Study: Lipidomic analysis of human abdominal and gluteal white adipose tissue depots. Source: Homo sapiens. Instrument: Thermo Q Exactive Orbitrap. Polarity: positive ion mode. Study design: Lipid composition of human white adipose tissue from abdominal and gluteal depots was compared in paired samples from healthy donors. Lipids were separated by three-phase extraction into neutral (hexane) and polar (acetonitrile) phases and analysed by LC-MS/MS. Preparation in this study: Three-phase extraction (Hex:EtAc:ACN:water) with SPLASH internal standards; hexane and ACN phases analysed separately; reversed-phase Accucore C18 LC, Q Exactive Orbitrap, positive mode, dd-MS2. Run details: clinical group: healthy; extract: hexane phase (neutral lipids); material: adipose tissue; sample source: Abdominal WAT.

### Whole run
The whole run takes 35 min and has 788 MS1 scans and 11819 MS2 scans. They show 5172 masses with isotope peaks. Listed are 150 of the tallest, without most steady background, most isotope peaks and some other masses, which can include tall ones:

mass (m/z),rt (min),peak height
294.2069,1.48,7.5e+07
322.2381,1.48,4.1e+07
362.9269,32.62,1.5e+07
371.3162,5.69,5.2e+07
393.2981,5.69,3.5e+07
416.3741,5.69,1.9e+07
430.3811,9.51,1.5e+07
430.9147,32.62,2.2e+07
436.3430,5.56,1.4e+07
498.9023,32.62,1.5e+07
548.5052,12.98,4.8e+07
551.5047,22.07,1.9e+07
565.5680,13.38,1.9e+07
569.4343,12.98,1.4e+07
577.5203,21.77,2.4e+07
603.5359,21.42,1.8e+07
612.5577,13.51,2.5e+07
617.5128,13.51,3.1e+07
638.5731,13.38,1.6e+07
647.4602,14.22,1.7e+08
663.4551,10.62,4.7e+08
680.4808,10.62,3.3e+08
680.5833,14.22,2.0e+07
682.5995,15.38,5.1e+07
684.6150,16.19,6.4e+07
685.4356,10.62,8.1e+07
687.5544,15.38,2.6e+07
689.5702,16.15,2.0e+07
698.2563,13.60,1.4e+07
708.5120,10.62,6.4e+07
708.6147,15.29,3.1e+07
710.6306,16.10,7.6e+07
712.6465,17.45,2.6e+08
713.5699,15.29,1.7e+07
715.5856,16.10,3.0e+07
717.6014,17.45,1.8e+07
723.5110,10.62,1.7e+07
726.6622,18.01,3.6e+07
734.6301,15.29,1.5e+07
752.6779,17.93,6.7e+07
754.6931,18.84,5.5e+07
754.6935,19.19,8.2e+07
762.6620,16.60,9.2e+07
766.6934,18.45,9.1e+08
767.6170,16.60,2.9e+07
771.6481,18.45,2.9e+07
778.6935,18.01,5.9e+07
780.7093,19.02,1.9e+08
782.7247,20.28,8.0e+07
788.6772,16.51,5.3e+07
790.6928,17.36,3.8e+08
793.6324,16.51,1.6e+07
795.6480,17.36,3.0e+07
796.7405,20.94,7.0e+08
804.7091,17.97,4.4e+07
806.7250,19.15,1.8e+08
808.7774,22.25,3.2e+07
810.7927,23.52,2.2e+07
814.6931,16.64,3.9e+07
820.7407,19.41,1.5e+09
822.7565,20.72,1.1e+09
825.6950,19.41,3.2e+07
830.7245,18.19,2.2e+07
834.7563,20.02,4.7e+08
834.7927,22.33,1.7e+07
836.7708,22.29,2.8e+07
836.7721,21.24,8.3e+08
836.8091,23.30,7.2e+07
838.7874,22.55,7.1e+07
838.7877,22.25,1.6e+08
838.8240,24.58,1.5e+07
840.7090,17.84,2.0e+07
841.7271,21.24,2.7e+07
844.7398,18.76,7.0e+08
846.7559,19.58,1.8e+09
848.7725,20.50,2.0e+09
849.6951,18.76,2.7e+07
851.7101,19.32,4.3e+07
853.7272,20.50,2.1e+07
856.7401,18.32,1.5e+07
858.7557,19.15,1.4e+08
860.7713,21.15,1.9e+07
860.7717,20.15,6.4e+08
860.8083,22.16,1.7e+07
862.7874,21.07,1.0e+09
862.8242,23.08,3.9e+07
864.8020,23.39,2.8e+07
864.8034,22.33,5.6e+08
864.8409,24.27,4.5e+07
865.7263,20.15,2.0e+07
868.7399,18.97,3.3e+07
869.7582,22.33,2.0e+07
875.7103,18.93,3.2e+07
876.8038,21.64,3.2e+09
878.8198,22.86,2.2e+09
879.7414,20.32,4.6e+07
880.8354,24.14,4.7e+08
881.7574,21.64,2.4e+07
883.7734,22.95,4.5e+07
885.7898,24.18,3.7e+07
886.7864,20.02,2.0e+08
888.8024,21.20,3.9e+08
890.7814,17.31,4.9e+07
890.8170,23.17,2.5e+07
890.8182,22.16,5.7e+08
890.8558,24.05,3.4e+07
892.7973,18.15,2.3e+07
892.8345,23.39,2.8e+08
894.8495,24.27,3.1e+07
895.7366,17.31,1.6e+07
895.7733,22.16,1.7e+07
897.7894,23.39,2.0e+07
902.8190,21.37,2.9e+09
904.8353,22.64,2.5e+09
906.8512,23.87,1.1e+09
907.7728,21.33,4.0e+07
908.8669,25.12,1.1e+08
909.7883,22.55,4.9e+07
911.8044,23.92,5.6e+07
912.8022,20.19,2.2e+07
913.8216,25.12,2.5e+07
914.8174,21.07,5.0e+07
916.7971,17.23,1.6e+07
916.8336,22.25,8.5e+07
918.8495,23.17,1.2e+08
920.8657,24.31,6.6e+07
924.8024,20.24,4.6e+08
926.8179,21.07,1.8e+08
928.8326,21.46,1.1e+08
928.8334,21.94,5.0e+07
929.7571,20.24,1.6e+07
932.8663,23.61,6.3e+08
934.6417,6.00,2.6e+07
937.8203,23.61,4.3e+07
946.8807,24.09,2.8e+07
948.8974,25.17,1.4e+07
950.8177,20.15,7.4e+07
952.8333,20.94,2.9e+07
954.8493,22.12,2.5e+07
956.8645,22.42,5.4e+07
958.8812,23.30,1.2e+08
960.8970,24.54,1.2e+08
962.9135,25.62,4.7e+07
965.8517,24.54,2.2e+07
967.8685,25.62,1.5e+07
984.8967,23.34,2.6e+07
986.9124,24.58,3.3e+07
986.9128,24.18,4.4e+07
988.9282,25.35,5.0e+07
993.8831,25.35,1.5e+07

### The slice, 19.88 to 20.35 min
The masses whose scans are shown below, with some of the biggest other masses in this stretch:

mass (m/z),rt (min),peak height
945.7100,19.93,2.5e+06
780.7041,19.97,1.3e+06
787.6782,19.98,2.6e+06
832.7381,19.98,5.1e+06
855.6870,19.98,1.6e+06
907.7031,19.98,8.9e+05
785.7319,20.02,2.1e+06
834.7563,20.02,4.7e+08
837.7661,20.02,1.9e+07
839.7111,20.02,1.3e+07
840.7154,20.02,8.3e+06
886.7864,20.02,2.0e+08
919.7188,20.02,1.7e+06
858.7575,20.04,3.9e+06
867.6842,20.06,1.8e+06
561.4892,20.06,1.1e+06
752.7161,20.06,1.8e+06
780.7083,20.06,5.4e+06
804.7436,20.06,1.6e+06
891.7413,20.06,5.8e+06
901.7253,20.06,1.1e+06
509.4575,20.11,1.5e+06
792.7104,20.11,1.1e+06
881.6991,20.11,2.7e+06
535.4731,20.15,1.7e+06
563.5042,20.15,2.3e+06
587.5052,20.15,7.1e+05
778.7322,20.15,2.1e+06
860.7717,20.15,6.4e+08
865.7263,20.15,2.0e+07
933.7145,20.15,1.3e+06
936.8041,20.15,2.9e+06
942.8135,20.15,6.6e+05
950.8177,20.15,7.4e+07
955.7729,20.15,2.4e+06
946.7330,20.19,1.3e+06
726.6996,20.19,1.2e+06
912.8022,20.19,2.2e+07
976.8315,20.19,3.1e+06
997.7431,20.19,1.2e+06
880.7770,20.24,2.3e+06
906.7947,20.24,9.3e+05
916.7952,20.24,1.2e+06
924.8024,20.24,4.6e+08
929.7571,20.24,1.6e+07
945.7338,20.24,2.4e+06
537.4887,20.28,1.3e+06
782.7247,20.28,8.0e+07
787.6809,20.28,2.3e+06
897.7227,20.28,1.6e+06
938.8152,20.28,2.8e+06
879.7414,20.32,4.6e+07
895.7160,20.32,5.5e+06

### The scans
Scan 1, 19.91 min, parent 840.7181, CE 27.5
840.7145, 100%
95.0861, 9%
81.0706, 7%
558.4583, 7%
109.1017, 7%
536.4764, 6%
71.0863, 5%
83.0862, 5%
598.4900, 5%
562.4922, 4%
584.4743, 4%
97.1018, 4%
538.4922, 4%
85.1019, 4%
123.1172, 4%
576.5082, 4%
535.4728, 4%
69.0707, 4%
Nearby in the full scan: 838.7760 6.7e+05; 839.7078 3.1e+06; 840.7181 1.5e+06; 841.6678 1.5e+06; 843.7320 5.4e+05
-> Best ion formula, uncertain: C52H96NaO6+.

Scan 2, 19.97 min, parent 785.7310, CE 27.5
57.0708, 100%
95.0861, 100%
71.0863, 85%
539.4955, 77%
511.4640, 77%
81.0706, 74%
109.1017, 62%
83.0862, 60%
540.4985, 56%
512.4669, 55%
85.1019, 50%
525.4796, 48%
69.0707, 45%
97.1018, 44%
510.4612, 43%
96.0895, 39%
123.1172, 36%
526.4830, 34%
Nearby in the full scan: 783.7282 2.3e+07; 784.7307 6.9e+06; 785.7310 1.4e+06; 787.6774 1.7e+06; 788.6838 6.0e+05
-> Fragments with one fitting formula: 109.1017 C8H13+, 97.1018 C7H13+, 95.0861 C7H11+, 85.1019 C6H13+, 83.0862 C6H11+, 81.0706 C6H9+, 71.0863 C5H11+, 69.0707 C5H9+, 57.0708 C4H9+. No formula scored well. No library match.

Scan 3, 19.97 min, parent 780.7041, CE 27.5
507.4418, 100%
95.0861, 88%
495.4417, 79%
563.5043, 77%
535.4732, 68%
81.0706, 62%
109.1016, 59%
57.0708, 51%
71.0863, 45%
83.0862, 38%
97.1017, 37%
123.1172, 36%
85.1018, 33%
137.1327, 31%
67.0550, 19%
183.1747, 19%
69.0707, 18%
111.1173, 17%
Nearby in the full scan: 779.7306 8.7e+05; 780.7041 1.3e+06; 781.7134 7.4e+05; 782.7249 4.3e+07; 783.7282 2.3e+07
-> Fragments with one fitting formula: 111.1173 C8H15+, 109.1016 C8H13+, 97.1017 C7H13+, 95.0861 C7H11+, 85.1018 C6H13+, 83.0862 C6H11+, 81.0706 C6H9+, 71.0863 C5H11+, 69.0707 C5H9+, 67.0550 C5H7+, 57.0708 C4H9+. No formula scored well. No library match.

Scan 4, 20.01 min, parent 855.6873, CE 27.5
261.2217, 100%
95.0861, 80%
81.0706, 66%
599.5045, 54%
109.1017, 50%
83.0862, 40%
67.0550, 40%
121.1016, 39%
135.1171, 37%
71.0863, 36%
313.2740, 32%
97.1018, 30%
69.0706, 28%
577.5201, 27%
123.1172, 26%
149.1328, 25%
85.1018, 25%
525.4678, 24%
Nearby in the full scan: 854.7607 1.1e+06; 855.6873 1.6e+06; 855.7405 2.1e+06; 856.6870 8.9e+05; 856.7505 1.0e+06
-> Best ion formula, uncertain: C52H96KO6+.
Assigned peaks:
67.0550: C5H7+
69.0706: C5H9+
71.0863: C5H11+
81.0706: C6H9+
83.0862: C6H11+
85.1018: C6H13+
95.0861: C7H11+
97.1018: C7H13+
109.1017: C8H13+
261.2217: C18H29O+
525.4678: C36H61O2+
577.5201: C37H69O4+
599.5045: C39H67O4+

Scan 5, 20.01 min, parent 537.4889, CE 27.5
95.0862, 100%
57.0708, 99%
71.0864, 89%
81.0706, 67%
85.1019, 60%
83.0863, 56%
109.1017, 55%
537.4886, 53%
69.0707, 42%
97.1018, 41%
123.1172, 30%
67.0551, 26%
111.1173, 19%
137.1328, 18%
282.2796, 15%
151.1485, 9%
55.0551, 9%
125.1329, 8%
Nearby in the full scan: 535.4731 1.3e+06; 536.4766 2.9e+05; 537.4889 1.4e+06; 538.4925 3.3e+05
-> Composition C34H65O4+; not identified further.
Assigned peaks:
55.0551: C4H7+
57.0708: C4H9+
67.0551: C5H7+
69.0707: C5H9+
71.0864: C5H11+
81.0706: C6H9+
83.0863: C6H11+
85.1019: C6H13+
95.0862: C7H11+
97.1018: C7H13+
109.1017: C8H13+
111.1173: C8H15+
125.1329: C9H17+
151.1485: C11H19+
537.4886: precursor

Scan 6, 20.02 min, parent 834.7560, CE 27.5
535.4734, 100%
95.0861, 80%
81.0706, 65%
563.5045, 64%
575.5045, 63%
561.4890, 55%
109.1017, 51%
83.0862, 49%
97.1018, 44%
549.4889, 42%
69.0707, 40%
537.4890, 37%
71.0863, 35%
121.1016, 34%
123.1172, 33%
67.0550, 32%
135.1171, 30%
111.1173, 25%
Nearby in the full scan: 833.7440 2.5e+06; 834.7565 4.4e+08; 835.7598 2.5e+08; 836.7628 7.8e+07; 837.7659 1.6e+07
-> Appears at about the same time as scan 4, and together they fit one molecule, C52H96O6, as [M+K]+ there and [M+NH4]+ here. Level 3: TG 49:2 | C52H96O6 | [M+NH4]+.
Assigned peaks:
67.0550: C5H7+
69.0707: C5H9+
71.0863: C5H11+
81.0706: C6H9+
83.0862: C6H11+
95.0861: C7H11+
97.1018: C7H13+
109.1017: C8H13+
111.1173: C8H15+
535.4734: C34H63O4+
537.4890: C34H65O4+
549.4889: C35H65O4+
561.4890: C36H65O4+
563.5045: C36H67O4+
575.5045: C37H67O4+

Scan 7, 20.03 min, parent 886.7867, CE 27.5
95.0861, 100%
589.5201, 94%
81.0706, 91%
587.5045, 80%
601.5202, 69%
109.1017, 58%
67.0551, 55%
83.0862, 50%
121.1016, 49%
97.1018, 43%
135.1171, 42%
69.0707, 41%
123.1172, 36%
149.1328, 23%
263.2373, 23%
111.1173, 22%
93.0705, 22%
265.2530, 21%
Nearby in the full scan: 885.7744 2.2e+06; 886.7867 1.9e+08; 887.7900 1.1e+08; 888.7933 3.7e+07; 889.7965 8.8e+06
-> Level 3: TG 53:4 | C56H100O6 | [M+NH4]+.
Assigned peaks:
67.0551: C5H7+
69.0707: C5H9+
81.0706: C6H9+
83.0862: C6H11+
93.0705: C7H9+
95.0861: C7H11+
97.1018: C7H13+
109.1017: C8H13+
111.1173: C8H15+
263.2373: C18H31O+
265.2530: C18H33O+
587.5045: C38H67O4+
589.5201: C38H69O4+
601.5202: C39H69O4+

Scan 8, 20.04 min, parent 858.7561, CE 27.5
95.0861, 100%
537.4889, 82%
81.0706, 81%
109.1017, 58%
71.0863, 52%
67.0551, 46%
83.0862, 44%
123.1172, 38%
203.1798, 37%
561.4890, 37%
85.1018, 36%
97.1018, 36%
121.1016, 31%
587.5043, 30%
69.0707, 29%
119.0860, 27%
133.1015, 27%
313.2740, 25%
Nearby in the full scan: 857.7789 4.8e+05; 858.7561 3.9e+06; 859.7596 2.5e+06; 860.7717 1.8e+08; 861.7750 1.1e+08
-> triacylglycerol; TG 51:4; C54H96O6; [M+NH4]+.
Assigned peaks:
67.0551: C5H7+
69.0707: C5H9+
71.0863: C5H11+
81.0706: C6H9+
83.0862: C6H11+
85.1018: C6H13+
95.0861: C7H11+
97.1018: C7H13+
109.1017: C8H13+
119.0860: C9H11+
133.1015: C10H13+
203.1798: C15H23+
537.4889: C34H65O4+
561.4890: C36H65O4+
587.5043: C38H67O4+

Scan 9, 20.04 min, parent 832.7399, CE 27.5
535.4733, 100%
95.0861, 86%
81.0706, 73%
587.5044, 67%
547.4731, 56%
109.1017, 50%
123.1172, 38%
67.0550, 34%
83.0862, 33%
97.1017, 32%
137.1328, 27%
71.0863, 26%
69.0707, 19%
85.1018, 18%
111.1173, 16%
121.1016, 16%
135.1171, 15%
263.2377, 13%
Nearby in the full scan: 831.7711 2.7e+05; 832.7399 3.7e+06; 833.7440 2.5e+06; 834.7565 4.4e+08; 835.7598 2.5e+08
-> [M+NH4]+ of TG 49:3, C52H94O6 (rule-based lipid annotation).
Assigned peaks:
67.0550: C5H7+
69.0707: C5H9+
71.0863: C5H11+
81.0706: C6H9+
83.0862: C6H11+
85.1018: C6H13+
95.0861: C7H11+
97.1017: C7H13+
109.1017: C8H13+
111.1173: C8H15+
263.2377: C18H31O+
535.4733: C34H63O4+
547.4731: C35H63O4+
587.5044: C38H67O4+

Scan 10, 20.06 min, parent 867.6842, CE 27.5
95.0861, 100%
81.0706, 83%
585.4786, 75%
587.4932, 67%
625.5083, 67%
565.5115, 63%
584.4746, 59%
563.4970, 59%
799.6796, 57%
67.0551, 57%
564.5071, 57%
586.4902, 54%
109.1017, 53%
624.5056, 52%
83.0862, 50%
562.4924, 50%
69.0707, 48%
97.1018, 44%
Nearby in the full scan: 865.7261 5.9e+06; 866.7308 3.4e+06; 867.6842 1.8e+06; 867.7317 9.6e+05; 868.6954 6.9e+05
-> Best ion formula, uncertain: C53H96KO6+.
Assigned peaks:
67.0551: C5H7+
69.0707: C5H9+
81.0706: C6H9+
83.0862: C6H11+
95.0861: C7H11+
97.1018: C7H13+
109.1017: C8H13+
562.4924: C38H67K+•
563.4970: C38H68K+
564.5071: C38H69K+•
586.4902: C40H67K+•

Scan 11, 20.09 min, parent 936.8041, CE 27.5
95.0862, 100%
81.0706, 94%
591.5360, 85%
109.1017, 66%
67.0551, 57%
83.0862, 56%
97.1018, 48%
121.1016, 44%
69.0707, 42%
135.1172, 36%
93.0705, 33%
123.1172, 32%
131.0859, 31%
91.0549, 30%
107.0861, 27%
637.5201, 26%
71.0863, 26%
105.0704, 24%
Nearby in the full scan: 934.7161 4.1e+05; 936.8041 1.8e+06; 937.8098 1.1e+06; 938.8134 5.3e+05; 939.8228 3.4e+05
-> triacylglycerol; TG 57:7; C60H102O6; [M+NH4]+.
Assigned peaks:
67.0551: C5H7+
69.0707: C5H9+
71.0863: C5H11+
81.0706: C6H9+
83.0862: C6H11+
91.0549: C7H7+
93.0705: C7H9+
95.0862: C7H11+
97.1018: C7H13+
105.0704: C8H9+
107.0861: C8H11+
109.1017: C8H13+
131.0859: C10H11+
591.5360: C38H71O4+
637.5201: C42H69O4+

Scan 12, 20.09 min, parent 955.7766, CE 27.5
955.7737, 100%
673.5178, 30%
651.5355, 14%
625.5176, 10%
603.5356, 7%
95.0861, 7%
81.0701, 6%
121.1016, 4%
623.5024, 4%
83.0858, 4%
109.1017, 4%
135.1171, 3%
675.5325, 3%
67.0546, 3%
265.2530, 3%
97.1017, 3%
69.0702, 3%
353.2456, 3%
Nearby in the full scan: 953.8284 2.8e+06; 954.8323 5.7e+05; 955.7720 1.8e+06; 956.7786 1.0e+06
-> Best ion formula, uncertain: C61H104NaO6+.
Assigned peaks:
67.0546: C5H7+
69.0702: C5H9+
81.0701: C6H9+
83.0858: C6H11+
95.0861: C7H11+
97.1017: C7H13+
109.1017: C8H13+
265.2530: C18H33O+
353.2456: C22H34NaO2+
623.5024: C39H68NaO4+
625.5176: C39H70NaO4+
673.5178: C43H70NaO4+
955.7737: precursor

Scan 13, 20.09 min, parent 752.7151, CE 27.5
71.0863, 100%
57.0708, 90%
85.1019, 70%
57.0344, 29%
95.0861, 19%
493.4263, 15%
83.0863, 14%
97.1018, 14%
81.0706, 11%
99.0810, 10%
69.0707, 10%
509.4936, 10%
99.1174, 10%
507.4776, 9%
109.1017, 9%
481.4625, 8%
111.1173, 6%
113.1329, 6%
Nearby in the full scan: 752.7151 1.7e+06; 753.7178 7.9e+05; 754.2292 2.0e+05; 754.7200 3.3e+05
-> Best ion formula, uncertain: C47H94NO5+.
Assigned peaks:
57.0344: C3H5O+
57.0708: C4H9+
69.0707: C5H9+
71.0863: C5H11+
81.0706: C6H9+
83.0863: C6H11+
85.1019: C6H13+
95.0861: C7H11+
97.1018: C7H13+
99.0810: C6H11O+
99.1174: C7H15+
109.1017: C8H13+
111.1173: C8H15+
113.1329: C8H17+
481.4625: C31H61O3+
509.4936: C33H65O3+

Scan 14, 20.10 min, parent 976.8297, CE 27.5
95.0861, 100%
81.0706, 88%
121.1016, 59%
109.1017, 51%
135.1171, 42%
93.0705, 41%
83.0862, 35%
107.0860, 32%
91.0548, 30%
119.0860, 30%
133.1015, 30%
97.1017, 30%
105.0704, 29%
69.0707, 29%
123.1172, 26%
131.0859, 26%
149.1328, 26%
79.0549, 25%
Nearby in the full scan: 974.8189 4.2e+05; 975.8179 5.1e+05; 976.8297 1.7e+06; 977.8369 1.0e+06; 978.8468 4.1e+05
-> C63H110NO6+; most likely C63H106O6 as [M+NH4]+. No structure assigned.
Assigned peaks:
69.0707: C5H9+
79.0549: C6H7+
81.0706: C6H9+
83.0862: C6H11+
91.0548: C7H7+
93.0705: C7H9+
95.0861: C7H11+
97.1017: C7H13+
105.0704: C8H9+
107.0860: C8H11+
109.1017: C8H13+
119.0860: C9H11+
131.0859: C10H11+
133.1015: C10H13+

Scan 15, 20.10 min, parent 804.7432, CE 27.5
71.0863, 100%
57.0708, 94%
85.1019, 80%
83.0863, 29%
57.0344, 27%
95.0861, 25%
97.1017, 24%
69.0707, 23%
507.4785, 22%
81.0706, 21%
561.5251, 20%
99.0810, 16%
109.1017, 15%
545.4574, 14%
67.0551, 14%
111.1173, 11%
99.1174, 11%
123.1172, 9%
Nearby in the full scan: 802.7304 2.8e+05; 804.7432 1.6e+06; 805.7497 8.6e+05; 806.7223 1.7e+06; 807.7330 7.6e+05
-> Best ion formula, uncertain: C51H98NO5+.
Assigned peaks:
57.0344: C3H5O+
57.0708: C4H9+
67.0551: C5H7+
69.0707: C5H9+
71.0863: C5H11+
81.0706: C6H9+
83.0863: C6H11+
85.1019: C6H13+
95.0861: C7H11+
97.1017: C7H13+
99.0810: C6H11O+
99.1174: C7H15+
109.1017: C8H13+
111.1173: C8H15+
507.4785: C33H63O3+
561.5251: C37H69O3+

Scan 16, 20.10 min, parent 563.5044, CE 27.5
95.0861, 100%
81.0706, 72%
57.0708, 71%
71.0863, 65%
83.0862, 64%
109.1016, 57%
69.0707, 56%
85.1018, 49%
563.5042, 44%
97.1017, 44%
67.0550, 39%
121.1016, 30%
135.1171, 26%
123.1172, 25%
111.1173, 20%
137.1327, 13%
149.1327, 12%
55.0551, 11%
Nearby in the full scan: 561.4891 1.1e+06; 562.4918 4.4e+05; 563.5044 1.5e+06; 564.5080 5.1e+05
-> Composition C36H67O4+; not identified further.
Assigned peaks:
55.0551: C4H7+
57.0708: C4H9+
67.0550: C5H7+
69.0707: C5H9+
71.0863: C5H11+
81.0706: C6H9+
83.0862: C6H11+
85.1018: C6H13+
95.0861: C7H11+
97.1017: C7H13+
109.1016: C8H13+
111.1173: C8H15+
563.5042: precursor

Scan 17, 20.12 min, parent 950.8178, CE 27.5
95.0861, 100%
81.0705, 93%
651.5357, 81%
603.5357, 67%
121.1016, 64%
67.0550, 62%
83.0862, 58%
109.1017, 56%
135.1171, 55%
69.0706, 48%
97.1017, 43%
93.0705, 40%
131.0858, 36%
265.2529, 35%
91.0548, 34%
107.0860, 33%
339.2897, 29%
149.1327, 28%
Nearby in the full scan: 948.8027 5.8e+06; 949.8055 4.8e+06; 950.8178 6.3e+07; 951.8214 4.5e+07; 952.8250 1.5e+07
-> Level 3: TG 58:7 | C61H104O6 | [M+NH4]+. Sum composition; the individual chains are not resolved.
Assigned peaks:
67.0550: C5H7+
69.0706: C5H9+
81.0705: C6H9+
83.0862: C6H11+
91.0548: C7H7+
93.0705: C7H9+
95.0861: C7H11+
97.1017: C7H13+
107.0860: C8H11+
109.1017: C8H13+
131.0858: C10H11+
265.2529: C18H33O+
603.5357: C39H71O4+
651.5357: C43H71O4+

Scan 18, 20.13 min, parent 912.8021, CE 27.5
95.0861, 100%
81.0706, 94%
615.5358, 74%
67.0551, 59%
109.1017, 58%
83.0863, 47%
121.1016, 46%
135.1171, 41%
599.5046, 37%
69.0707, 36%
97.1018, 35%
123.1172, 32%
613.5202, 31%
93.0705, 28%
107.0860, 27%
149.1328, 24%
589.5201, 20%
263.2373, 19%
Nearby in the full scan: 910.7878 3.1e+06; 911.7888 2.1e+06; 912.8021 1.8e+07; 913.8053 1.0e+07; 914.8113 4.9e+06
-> [M+NH4]+ of TG 55:5, C58H102O6 (rule-based lipid annotation).
Assigned peaks:
67.0551: C5H7+
69.0707: C5H9+
81.0706: C6H9+
83.0863: C6H11+
93.0705: C7H9+
95.0861: C7H11+
97.1018: C7H13+
107.0860: C8H11+
109.1017: C8H13+
263.2373: C18H31O+
589.5201: C38H69O4+
599.5046: C39H67O4+
613.5202: C40H69O4+
615.5358: C40H71O4+

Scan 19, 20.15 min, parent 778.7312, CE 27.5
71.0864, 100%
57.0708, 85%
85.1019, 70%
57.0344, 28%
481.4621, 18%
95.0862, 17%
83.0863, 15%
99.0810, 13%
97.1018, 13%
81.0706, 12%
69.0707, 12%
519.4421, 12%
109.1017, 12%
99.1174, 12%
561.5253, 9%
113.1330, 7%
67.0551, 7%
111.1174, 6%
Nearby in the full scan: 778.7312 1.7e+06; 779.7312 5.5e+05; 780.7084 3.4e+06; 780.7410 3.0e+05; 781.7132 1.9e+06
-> Best ion formula, uncertain: C49H96NO5+.
Assigned peaks:
57.0344: C3H5O+
57.0708: C4H9+
67.0551: C5H7+
69.0707: C5H9+
71.0864: C5H11+
81.0706: C6H9+
83.0863: C6H11+
85.1019: C6H13+
95.0862: C7H11+
97.1018: C7H13+
99.0810: C6H11O+
99.1174: C7H15+
109.1017: C8H13+
111.1174: C8H15+
113.1330: C8H17+
481.4621: C31H61O3+
561.5253: C37H69O3+

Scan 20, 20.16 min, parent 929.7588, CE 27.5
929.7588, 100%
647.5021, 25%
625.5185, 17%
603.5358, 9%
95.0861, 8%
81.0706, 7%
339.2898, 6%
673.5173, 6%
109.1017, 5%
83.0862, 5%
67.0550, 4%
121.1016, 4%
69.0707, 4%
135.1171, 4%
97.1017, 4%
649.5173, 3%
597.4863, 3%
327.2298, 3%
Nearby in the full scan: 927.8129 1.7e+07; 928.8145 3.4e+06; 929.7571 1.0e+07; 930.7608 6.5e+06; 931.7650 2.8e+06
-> Best ion formula, uncertain: C59H102NaO6+.
Assigned peaks:
67.0550: C5H7+
69.0707: C5H9+
81.0706: C6H9+
83.0862: C6H11+
95.0861: C7H11+
97.1017: C7H13+
109.1017: C8H13+
597.4863: C37H66NaO4+
625.5185: C39H70NaO4+
647.5021: C41H68NaO4+
929.7588: precursor

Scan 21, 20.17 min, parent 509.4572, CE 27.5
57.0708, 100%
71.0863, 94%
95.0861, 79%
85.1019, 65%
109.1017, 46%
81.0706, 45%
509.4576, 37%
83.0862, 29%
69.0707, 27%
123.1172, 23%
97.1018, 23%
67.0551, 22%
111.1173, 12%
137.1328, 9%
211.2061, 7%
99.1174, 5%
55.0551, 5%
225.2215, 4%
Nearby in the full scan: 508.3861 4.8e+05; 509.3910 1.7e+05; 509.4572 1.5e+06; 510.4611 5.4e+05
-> Best ion formula, uncertain: C32H61O4+.
Assigned peaks:
55.0551: C4H7+
57.0708: C4H9+
67.0551: C5H7+
69.0707: C5H9+
71.0863: C5H11+
81.0706: C6H9+
83.0862: C6H11+
85.1019: C6H13+
95.0861: C7H11+
97.1018: C7H13+
99.1174: C7H15+
109.1017: C8H13+
111.1173: C8H15+
211.2061: C14H27O+
225.2215: C15H29O+
509.4576: precursor

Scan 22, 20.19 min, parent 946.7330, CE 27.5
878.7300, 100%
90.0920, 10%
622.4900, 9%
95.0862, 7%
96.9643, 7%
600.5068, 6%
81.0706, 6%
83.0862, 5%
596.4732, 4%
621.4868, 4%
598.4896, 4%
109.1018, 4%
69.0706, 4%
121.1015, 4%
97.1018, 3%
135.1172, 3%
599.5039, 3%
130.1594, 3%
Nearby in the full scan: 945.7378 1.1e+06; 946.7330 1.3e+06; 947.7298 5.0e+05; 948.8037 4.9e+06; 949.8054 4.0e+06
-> Fragments with one fitting formula: 95.0862 C7H11+, 90.0920 C4H12NO+, 81.0706 C6H9+. No formula scored well. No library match.

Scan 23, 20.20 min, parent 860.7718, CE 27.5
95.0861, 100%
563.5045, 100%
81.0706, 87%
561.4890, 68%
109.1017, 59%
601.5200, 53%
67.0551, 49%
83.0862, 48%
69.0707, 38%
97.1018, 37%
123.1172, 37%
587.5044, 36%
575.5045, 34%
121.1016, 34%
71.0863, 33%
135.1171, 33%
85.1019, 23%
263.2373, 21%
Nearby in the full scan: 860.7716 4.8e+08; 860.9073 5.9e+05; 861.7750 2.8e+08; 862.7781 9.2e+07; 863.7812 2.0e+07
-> Level 3: TG 51:3 | C54H98O6 | [M+NH4]+.
Assigned peaks:
67.0551: C5H7+
69.0707: C5H9+
71.0863: C5H11+
81.0706: C6H9+
83.0862: C6H11+
85.1019: C6H13+
95.0861: C7H11+
97.1018: C7H13+
109.1017: C8H13+
263.2373: C18H31O+
561.4890: C36H65O4+
563.5045: C36H67O4+
575.5045: C37H67O4+
587.5044: C38H67O4+
601.5200: C39H69O4+

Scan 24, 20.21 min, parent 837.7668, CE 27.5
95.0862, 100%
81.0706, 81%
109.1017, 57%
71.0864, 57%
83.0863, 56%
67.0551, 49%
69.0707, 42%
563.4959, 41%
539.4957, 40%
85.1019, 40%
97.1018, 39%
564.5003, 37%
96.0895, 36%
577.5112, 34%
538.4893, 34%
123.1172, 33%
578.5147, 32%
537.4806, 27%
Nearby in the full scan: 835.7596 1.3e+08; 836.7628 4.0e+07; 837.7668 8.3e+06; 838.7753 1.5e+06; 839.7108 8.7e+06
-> Composition C51H101N2O6+; not identified further. This ion alone may not settle the call.
Assigned peaks:
67.0551: C5H7+
69.0707: C5H9+
71.0864: C5H11+
81.0706: C6H9+
83.0863: C6H11+
85.1019: C6H13+
95.0862: C7H11+
97.1018: C7H13+
109.1017: C8H13+
564.5003: C35H66NO4+
577.5112: C36H67NO4+•

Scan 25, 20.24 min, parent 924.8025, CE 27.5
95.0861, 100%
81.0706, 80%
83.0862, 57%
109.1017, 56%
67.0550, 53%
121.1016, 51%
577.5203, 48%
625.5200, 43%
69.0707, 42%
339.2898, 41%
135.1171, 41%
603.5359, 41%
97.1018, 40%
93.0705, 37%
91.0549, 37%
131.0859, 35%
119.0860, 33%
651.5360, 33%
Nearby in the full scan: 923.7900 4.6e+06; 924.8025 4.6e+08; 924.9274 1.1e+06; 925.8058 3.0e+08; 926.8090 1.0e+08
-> Appears at about the same time as scan 20, and the two masses fit one molecule, C59H102O6, as [M+Na]+ there and [M+NH4]+ here. triacylglycerol; TG 56:6; C59H102O6; [M+NH4]+.
Assigned peaks:
67.0550: C5H7+
69.0707: C5H9+
81.0706: C6H9+
83.0862: C6H11+
91.0549: C7H7+
93.0705: C7H9+
95.0861: C7H11+
97.1018: C7H13+
109.1017: C8H13+
119.0860: C9H11+
131.0859: C10H11+
339.2898: C21H39O3+
577.5203: C37H69O4+
603.5359: C39H71O4+
625.5200: C41H69O4+
651.5360: C43H71O4+

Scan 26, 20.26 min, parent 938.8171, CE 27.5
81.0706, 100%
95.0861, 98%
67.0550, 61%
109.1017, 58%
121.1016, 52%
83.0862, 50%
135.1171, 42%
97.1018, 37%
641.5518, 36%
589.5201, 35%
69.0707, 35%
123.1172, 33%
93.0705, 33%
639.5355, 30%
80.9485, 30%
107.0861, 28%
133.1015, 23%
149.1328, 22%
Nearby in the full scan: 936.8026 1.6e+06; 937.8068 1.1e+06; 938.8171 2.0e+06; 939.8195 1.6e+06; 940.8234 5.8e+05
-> Composition C60H108NO6+; not identified further. Likely class: Glycerolipids.
Assigned peaks:
67.0550: C5H7+
69.0707: C5H9+
81.0706: C6H9+
83.0862: C6H11+
93.0705: C7H9+
95.0861: C7H11+
97.1018: C7H13+
107.0861: C8H11+
109.1017: C8H13+
133.1015: C10H13+
589.5201: C38H69O4+
639.5355: C42H71O4+
641.5518: C42H73O4+

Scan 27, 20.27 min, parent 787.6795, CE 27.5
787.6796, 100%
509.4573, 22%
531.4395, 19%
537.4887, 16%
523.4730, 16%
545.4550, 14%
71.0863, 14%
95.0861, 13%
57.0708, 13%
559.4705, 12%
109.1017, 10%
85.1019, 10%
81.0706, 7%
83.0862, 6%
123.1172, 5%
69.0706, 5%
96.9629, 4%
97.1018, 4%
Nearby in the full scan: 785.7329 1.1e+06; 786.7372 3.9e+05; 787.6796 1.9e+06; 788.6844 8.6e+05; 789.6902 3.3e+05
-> Best ion formula, uncertain: C48H92NaO6+.
Assigned peaks:
57.0708: C4H9+
69.0706: C5H9+
71.0863: C5H11+
81.0706: C6H9+
83.0862: C6H11+
85.1019: C6H13+
95.0861: C7H11+
97.1018: C7H13+
109.1017: C8H13+
531.4395: C32H60NaO4+
545.4550: C33H62NaO4+
559.4705: C34H64NaO4+
787.6796: precursor

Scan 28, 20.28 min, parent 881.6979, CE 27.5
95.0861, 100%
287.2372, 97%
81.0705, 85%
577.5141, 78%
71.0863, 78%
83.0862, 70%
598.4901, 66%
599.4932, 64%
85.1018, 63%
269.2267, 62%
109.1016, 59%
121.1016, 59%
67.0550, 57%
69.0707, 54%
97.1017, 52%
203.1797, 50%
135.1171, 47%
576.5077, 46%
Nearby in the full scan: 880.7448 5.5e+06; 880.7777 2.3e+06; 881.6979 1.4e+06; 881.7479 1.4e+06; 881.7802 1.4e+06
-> Elutes with scan 23, and the two masses fit one molecule, C54H98O6, as [M+NH4]+ there and [M+K]+ here. Going by this scan only: Fragments with one fitting formula: 109.1016 C8H13+, 97.1017 C7H13+, 95.0861 C7H11+, 85.1018 C6H13+, 83.0862 C6H11+, 81.0705 C6H9+, 71.0863 C5H11+, 69.0707 C5H9+, 67.0550 C5H7+. No formula scored well. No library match. The spectrum may be mixed.

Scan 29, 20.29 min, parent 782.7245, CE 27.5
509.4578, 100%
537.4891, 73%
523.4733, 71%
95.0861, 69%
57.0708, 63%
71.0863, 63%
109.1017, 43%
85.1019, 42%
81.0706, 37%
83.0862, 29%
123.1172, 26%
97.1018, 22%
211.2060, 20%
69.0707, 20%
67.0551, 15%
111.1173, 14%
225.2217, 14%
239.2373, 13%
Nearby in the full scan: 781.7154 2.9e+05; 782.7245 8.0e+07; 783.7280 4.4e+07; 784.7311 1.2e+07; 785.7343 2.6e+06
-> Level 3: TG 45:0 | C48H92O6 | [M+NH4]+.
Assigned peaks:
57.0708: C4H9+
67.0551: C5H7+
69.0707: C5H9+
71.0863: C5H11+
81.0706: C6H9+
83.0862: C6H11+
85.1019: C6H13+
95.0861: C7H11+
97.1018: C7H13+
109.1017: C8H13+
111.1173: C8H15+
211.2060: C14H27O+
225.2217: C15H29O+
239.2373: C16H31O+
509.4578: C32H61O4+
523.4733: C33H63O4+
537.4891: C34H65O4+

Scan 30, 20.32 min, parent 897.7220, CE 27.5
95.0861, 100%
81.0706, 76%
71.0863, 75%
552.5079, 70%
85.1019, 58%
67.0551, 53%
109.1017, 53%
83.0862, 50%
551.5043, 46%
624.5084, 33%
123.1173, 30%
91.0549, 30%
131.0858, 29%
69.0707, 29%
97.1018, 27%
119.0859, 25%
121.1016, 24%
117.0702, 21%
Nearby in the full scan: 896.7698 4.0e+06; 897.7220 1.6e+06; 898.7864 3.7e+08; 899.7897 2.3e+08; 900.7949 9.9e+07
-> Fragments with one fitting formula: 131.0858 C10H11+, 119.0859 C9H11+, 117.0702 C9H9+, 109.1017 C8H13+, 97.1018 C7H13+, 95.0861 C7H11+, 91.0549 C7H7+, 85.1019 C6H13+, 83.0862 C6H11+, 81.0706 C6H9+, 71.0863 C5H11+, 69.0707 C5H9+, 67.0551 C5H7+. No formula scored well. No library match. The spectrum may be mixed.

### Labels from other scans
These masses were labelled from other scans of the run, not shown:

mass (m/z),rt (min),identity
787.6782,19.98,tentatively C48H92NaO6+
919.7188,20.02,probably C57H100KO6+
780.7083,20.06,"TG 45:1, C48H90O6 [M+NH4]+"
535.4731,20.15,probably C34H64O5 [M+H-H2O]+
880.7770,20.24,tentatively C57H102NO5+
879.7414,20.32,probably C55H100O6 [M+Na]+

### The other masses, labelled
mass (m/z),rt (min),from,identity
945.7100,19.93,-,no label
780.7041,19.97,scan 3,no label
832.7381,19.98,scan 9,"TG 49:3, C52H94O6 [M+NH4]+"
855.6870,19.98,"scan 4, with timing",probably [M+K]+ of the molecule that gives 834.7563 (TG 49:2)
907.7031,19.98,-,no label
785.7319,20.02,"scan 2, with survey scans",probably an isotope peak of 782.7249
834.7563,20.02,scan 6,"TG 49:2, C52H96O6 [M+NH4]+"
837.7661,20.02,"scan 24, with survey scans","probably an isotope peak of 834.7563, and not the ion that its scan alone suggests"
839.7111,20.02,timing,probably [M+Na]+ of the molecule that gives 834.7563 (TG 49:2)
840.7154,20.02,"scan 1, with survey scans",probably an isotope peak of 839.7111
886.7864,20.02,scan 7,"TG 53:4, C56H100O6 [M+NH4]+"
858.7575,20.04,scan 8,"TG 51:4, C54H96O6 [M+NH4]+"
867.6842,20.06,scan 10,tentatively C53H96KO6+
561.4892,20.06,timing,probably an in-source fragment of the molecule that gives 834.7563 (TG 49:2)
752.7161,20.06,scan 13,tentatively C47H94NO5+
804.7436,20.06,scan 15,tentatively C51H98NO5+
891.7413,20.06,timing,probably [M+Na]+ of the molecule that gives 886.7864 (TG 53:4)
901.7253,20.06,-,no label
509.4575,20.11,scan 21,tentatively C32H61O4+
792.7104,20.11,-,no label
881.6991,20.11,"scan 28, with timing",probably [M+K]+ of the molecule that gives 860.7717 (TG 51:3)
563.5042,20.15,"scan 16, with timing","C36H67O4+, probably an in-source fragment of the molecule that gives 860.7717 (TG 51:3)"
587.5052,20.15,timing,probably an in-source fragment of the molecule that gives 860.7717 (TG 51:3)
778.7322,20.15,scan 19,tentatively C49H96NO5+
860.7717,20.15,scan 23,"TG 51:3, C54H98O6 [M+NH4]+"
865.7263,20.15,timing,probably [M+Na]+ of the molecule that gives 860.7717 (TG 51:3)
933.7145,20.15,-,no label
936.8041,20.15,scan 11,"TG 57:7, C60H102O6 [M+NH4]+"
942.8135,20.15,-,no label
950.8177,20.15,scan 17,"TG 58:7, C61H104O6 [M+NH4]+"
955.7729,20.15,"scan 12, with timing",probably [M+Na]+ of the molecule that gives 950.8177 (TG 58:7)
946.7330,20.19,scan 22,no label
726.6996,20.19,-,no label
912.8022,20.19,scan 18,"TG 55:5, C58H102O6 [M+NH4]+"
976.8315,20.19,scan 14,probably C63H106O6 [M+NH4]+
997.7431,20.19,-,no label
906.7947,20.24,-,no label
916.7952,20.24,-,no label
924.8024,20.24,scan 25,"TG 56:6, C59H102O6 [M+NH4]+"
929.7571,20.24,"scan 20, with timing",probably [M+Na]+ of the molecule that gives 924.8024 (TG 56:6)
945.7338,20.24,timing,probably [M+K]+ of the molecule that gives 924.8024 (TG 56:6)
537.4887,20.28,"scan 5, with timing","C34H65O4+, probably an in-source fragment of the molecule that gives 782.7247 (TG 45:0)"
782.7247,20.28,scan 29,"TG 45:0, C48H92O6 [M+NH4]+"
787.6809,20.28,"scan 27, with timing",probably [M+Na]+ of the molecule that gives 782.7247 (TG 45:0)
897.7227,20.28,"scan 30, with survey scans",probably an isotope peak of 895.7160
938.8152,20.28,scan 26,C60H108NO6+
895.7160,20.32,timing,probably [M+K]+ of the molecule that gives 879.7414 (C55H100O6)

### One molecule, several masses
- At 20.02 min, 4 masses probably come from one molecule, TG 49:2 (C52H96O6): 834.7563 [M+NH4]+, 839.7111 [M+Na]+, 855.6870 [M+K]+ and 561.4892 fragment.
- At 20.02 min, 2 masses probably come from one molecule, TG 53:4 (C56H100O6): 886.7864 [M+NH4]+ and 891.7413 [M+Na]+.
- At 20.15 min, 5 masses probably come from one molecule, TG 51:3 (C54H98O6): 860.7717 [M+NH4]+, 865.7263 [M+Na]+, 881.6991 [M+K]+, 563.5042 fragment and 587.5052 fragment.
- At 20.15 min, 2 masses probably come from one molecule, TG 58:7 (C61H104O6): 950.8177 [M+NH4]+ and 955.7729 [M+Na]+.
- At 20.24 min, 3 masses probably come from one molecule, TG 56:6 (C59H102O6): 924.8024 [M+NH4]+, 929.7571 [M+Na]+ and 945.7338 [M+K]+.
- At 20.28 min, 3 masses probably come from one molecule, TG 45:0 (C48H92O6): 782.7247 [M+NH4]+, 787.6809 [M+Na]+ and 537.4887 fragment.
- At 20.32 min, 2 masses probably come from one molecule, C55H100O6: 879.7414 [M+Na]+ and 895.7160 [M+K]+.